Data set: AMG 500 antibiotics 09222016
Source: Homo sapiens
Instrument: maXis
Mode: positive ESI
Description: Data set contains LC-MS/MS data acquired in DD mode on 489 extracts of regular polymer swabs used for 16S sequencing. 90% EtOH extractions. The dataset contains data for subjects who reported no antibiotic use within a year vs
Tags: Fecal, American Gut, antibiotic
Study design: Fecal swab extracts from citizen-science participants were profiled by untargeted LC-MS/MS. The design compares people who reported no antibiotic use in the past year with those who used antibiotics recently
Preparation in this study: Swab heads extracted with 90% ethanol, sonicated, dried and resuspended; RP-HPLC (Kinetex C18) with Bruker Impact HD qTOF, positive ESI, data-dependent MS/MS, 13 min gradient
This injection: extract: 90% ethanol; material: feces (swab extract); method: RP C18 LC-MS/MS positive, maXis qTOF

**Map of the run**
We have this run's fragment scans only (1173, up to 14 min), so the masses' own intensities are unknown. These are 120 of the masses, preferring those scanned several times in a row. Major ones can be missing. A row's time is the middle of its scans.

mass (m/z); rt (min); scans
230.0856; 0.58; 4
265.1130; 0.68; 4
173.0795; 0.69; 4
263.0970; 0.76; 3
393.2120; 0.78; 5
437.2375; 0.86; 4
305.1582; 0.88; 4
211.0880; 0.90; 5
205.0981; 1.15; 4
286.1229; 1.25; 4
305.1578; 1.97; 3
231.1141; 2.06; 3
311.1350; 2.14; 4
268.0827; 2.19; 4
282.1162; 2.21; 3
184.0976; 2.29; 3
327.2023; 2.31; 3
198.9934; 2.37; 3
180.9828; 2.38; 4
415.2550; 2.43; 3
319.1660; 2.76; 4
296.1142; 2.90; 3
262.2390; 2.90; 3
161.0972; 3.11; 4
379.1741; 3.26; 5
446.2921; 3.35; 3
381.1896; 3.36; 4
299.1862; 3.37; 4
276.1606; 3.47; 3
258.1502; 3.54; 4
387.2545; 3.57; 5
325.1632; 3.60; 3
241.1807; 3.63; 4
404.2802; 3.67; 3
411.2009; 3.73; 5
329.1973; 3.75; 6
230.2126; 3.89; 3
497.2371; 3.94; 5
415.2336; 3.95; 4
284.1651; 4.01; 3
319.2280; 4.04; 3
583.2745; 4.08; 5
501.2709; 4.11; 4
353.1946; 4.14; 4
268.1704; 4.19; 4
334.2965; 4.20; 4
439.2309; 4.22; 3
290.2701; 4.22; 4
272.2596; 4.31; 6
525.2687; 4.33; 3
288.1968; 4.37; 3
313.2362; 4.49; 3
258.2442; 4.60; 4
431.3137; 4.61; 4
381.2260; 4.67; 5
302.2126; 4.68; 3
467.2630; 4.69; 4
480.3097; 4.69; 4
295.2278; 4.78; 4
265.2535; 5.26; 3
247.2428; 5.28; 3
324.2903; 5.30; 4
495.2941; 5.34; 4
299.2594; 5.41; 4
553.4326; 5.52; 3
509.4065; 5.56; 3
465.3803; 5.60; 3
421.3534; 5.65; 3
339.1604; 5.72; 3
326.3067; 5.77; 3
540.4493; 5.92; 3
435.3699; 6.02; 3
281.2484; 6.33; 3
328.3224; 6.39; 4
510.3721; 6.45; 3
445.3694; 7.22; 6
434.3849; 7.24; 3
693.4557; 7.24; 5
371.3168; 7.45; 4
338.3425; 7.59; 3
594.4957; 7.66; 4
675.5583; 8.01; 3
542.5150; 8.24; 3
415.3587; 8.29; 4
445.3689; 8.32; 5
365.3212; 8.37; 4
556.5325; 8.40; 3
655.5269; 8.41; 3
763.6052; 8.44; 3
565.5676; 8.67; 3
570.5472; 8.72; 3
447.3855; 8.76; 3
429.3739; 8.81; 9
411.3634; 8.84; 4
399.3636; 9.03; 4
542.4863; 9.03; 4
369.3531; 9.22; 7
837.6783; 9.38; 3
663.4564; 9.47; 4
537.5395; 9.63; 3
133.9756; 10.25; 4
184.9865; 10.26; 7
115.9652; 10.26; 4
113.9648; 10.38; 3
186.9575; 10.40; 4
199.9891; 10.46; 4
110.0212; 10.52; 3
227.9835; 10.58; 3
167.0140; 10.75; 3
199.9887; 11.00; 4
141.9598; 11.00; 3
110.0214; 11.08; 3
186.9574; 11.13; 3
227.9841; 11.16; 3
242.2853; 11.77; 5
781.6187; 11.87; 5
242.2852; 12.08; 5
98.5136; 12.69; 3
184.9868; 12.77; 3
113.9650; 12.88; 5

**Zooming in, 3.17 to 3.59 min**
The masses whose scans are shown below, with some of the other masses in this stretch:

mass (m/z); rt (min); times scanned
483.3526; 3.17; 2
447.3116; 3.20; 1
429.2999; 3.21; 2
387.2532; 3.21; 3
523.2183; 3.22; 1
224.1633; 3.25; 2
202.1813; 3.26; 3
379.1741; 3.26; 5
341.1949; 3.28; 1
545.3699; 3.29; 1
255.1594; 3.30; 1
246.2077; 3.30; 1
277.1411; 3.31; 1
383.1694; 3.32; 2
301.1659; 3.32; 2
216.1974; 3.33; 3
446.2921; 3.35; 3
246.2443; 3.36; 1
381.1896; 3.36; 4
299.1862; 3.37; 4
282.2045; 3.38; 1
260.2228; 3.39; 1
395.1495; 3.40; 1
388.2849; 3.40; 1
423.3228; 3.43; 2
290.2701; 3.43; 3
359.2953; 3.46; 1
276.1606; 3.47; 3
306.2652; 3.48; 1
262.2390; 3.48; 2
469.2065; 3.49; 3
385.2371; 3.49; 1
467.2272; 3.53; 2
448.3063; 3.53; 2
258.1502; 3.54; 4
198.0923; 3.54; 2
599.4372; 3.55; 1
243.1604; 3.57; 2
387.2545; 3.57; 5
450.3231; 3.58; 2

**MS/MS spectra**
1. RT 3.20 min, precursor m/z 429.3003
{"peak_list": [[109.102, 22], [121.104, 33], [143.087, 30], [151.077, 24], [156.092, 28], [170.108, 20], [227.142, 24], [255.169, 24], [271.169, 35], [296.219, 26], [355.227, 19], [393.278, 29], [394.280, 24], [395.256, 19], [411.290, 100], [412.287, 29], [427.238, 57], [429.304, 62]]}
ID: Ion formula probably C27H41O4+. Possibly formed in the source.

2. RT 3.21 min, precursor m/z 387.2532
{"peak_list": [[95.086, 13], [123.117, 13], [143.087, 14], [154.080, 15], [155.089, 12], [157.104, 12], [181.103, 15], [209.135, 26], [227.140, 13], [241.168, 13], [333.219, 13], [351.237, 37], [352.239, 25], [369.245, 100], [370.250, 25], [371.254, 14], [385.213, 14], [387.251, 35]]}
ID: Ion formula probably C24H35O4+.

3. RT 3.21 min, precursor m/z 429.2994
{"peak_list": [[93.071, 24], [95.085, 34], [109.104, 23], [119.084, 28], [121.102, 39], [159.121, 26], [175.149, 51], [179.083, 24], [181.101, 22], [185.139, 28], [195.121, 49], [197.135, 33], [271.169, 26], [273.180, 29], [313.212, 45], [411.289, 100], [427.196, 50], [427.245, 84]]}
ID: Ion formula probably C27H41O4+. Another ion of the same compound would help confirm this. Some main peaks are unassigned, so the spectrum may be mixed.

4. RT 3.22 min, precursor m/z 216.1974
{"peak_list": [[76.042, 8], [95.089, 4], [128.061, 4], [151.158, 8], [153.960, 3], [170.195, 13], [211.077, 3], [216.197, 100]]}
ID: Composition C12H26NO2+; not identified further. This scan alone may not settle the call.

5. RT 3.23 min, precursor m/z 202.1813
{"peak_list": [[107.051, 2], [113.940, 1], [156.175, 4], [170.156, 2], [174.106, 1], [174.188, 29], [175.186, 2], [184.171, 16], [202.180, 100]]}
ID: Mass differences fit H2O to 184.171, CO to 174.188, CH2O2 to 156.175. By mass alone: 170.156 C10H20NO+, 156.175 C10H22N+.

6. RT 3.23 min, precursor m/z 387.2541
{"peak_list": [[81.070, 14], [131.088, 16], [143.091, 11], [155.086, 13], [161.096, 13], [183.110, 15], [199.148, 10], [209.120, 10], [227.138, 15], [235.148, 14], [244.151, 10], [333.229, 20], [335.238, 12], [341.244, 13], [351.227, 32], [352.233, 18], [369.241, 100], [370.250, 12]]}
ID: Likely formula C24H34O4 ([M+H]+, ion C24H35O4+).

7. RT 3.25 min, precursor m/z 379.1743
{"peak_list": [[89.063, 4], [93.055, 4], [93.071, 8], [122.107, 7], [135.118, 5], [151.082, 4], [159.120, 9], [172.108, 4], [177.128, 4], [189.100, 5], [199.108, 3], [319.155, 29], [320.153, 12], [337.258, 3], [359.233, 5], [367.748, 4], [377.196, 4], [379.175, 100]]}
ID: Ion formula probably C18H28NaO7+. This scan alone may not settle the call.

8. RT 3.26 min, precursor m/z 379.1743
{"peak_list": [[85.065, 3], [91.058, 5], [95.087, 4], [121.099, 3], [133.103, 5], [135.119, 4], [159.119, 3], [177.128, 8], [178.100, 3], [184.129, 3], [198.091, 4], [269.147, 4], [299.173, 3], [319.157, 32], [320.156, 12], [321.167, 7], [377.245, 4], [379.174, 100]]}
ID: Ion formula probably C18H28NaO7+.

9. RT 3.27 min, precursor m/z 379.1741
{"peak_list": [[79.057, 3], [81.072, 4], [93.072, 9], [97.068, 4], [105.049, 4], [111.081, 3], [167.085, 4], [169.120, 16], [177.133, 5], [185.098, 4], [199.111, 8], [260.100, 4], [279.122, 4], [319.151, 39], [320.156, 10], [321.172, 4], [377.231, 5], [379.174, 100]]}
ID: Fragments: 279.122 C13H20NaO5+, 199.111 C12H16NaO+, 185.098 C13H13O+. Ion formula probably C18H28NaO7+.

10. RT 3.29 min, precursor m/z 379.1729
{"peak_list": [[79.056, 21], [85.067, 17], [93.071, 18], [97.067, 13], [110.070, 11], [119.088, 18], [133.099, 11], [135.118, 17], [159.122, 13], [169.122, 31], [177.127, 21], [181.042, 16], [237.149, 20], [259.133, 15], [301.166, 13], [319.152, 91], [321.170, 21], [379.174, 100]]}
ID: Composition C18H28NaO7+; not identified further. This scan alone may not settle the call.

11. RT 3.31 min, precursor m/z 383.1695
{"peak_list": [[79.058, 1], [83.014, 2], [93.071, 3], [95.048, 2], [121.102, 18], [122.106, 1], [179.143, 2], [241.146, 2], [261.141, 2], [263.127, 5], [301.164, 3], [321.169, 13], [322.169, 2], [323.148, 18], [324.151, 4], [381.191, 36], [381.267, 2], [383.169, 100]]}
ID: Likely formula C17H28O8 ([M+Na]+, ion C17H28NaO8+). Class: Carboxylic acids and derivatives.
Candidates for C17H28O8 [M+Na]+, with the chance of each:
  4,6,8-triacetyloxynonan-2-yl acetate, CC(=O)OC(C)CC(CC(CC(C)OC(C)=O)OC(C)=O)OC(C)=O 0.25
  [5-acetyloxy-3,3-bis(2-acetyloxyethyl)pentyl] acetate, CC(=O)OCCC(CCOC(C)=O)(CCOC(C)=O)CCOC(C)=O 0.23
  [(2R,3R,4R,5S)-3,4,5-triacetyloxynonan-2-yl] acetate, CCCCC(OC(C)=O)C(OC(C)=O)C(OC(C)=O)C(C)OC(C)=O 0.08
  something else 0.44

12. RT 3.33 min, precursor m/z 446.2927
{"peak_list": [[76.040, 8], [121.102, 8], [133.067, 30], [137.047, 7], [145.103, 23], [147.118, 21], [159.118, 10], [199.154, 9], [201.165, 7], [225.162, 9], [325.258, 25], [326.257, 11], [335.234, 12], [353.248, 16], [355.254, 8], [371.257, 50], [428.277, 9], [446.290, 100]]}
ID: By mass alone: 159.118 C12H15+, 147.118 C11H15+, 145.103 C11H13+, 121.102 C9H13+, 76.040 C2H6NO2+.

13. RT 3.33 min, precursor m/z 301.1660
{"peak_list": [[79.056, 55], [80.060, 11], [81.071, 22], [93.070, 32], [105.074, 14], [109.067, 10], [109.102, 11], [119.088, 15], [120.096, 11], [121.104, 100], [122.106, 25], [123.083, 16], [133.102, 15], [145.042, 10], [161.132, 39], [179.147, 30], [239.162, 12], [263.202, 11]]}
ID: Ion formula probably C15H25O6+. This scan alone may not settle the call. Some main peaks are unassigned, so the spectrum may be mixed.

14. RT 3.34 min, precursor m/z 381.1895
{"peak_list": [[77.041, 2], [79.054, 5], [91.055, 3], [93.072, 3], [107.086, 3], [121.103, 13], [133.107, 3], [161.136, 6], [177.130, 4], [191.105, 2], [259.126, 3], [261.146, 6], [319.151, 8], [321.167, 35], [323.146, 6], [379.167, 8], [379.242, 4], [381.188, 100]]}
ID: By mass alone: 107.086 C8H11+, 91.055 C7H7+, 79.054 C6H7+.

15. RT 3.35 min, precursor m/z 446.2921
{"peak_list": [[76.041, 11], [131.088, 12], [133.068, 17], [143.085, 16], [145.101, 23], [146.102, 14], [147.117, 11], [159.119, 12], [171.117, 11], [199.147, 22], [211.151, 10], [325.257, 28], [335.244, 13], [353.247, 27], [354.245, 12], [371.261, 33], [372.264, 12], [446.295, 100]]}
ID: Assigned ions: 371.261 C24H35O3+, 354.245 C23H32NO2+, 171.117 C13H15+, 159.119 C12H15+, 145.101 C11H13+. Ion formula probably C26H40NO5+.

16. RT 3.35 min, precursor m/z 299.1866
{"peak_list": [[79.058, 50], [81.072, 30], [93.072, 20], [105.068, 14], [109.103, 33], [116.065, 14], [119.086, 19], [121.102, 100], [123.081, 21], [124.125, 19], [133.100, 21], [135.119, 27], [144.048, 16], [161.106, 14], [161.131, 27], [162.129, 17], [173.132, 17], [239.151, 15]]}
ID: Assigned product ions: 121.102 C9H13+, 109.103 C8H13+. Ion formula probably C16H27O5+.

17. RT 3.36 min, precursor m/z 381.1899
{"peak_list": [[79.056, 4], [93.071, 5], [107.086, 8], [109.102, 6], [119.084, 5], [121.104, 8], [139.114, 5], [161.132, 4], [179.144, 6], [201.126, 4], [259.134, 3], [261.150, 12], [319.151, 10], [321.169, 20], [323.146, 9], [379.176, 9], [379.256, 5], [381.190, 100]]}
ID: Peaks explained: 321.169 C16H26NaO5+, 261.150 C16H21O3+. Ion formula probably C18H30NaO7+.

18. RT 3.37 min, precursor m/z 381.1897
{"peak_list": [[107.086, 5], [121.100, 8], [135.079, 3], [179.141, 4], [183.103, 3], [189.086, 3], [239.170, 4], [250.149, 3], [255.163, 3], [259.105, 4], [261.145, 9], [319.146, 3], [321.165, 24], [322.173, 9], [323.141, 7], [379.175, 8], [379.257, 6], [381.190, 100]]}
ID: Assigned product ions: 183.103 C10H15O3+, 179.141 C10H20NaO+, 107.086 C8H11+. Ion formula probably C18H30NaO7+.

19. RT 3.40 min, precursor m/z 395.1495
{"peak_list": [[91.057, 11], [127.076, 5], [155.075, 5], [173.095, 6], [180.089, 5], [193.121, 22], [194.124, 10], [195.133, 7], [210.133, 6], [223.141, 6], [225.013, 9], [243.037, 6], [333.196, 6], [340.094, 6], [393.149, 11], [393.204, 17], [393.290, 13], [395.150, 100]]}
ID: By mass alone: 127.076 C7H11O2+.

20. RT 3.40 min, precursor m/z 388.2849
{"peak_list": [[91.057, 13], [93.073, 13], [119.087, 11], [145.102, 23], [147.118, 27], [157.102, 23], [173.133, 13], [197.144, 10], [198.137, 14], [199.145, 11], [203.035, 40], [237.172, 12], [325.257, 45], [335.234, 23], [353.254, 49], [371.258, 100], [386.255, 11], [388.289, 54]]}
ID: By mass alone: 173.133 C13H17+, 157.102 C12H13+, 147.118 C11H15+, 145.102 C11H13+, 119.087 C9H11+.

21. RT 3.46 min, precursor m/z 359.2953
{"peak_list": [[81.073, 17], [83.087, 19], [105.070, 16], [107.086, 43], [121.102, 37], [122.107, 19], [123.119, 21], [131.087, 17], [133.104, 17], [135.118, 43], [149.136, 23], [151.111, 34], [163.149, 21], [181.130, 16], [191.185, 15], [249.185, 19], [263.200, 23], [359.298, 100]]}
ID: Composition C24H39O2+; not identified further.

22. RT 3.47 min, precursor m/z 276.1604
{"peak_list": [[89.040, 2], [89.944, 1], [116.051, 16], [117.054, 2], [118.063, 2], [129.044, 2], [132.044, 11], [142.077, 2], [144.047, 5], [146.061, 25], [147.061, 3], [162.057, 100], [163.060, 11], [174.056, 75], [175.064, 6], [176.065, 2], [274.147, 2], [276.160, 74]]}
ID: Peaks explained: 174.056 C10H8NO2+, 162.057 C9H8NO2+, 146.061 C9H8NO+, 116.051 C8H6N+. Likely formula C16H21NO3 ([M+H]+, ion C16H22NO3+).

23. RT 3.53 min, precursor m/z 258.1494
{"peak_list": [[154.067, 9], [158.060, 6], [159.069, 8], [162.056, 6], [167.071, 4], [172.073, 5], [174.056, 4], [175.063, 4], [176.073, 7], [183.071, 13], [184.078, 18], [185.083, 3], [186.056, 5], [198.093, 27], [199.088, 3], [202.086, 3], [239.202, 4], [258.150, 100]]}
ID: Composition C16H20NO2+; not identified further. Another ion of the same compound would help confirm this.

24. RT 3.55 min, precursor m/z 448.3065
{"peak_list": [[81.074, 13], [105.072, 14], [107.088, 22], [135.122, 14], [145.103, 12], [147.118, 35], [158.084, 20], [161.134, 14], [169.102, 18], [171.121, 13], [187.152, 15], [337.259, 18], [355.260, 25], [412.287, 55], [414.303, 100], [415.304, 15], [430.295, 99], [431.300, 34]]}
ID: Likely formula C26H41NO5 ([M+H]+, ion C26H42NO5+).

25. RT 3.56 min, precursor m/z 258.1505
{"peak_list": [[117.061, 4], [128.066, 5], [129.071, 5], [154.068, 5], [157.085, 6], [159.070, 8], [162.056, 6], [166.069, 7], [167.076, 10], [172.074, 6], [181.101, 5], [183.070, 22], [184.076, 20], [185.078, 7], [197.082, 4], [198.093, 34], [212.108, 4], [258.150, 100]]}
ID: By mass alone: 129.071 C10H9+.

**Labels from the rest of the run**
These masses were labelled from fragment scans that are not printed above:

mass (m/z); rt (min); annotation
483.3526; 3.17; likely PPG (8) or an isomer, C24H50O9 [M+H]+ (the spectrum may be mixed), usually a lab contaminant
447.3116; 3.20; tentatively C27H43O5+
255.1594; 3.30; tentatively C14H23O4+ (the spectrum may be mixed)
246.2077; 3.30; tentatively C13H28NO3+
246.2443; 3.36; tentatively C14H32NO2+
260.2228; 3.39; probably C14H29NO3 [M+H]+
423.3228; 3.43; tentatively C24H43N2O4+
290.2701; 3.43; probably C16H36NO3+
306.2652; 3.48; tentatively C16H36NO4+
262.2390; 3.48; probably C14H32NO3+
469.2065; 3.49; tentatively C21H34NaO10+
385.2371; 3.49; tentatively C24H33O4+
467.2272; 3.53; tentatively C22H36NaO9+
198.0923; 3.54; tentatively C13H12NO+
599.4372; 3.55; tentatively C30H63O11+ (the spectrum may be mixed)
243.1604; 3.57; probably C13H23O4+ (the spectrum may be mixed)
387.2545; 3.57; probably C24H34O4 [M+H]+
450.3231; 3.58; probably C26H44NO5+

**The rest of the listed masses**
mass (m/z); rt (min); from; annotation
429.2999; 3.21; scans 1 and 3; tentatively C27H41O4+
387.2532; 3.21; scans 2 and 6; probably C24H34O4 [M+H]+
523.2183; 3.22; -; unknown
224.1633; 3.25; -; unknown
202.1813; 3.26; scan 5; unknown
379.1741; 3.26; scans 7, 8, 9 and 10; tentatively C18H28NaO7+
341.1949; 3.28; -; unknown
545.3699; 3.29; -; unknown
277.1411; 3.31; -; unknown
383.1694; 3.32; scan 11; probably C17H28O8 [M+Na]+
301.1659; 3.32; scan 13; tentatively C15H25O6+ (the spectrum may be mixed)
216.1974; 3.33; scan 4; probably C12H26NO2+
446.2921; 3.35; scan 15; tentatively C26H40NO5+
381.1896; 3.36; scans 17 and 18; tentatively C18H30NaO7+
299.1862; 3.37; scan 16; tentatively C16H27O5+
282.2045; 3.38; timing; probably [M+Na]+ of the molecule that gives 260.2228 (C14H29NO3)
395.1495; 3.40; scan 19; unknown
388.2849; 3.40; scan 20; unknown
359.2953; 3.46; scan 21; probably C24H39O2+
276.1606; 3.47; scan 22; probably C16H21NO3 [M+H]+
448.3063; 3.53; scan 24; probably C26H41NO5 [M+H]+
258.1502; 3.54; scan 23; probably C16H20NO2+

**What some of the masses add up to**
- At 3.39 min, 2 masses probably come from one molecule, C14H29NO3: 260.2228 [M+H]+ and 282.2045 [M+Na]+.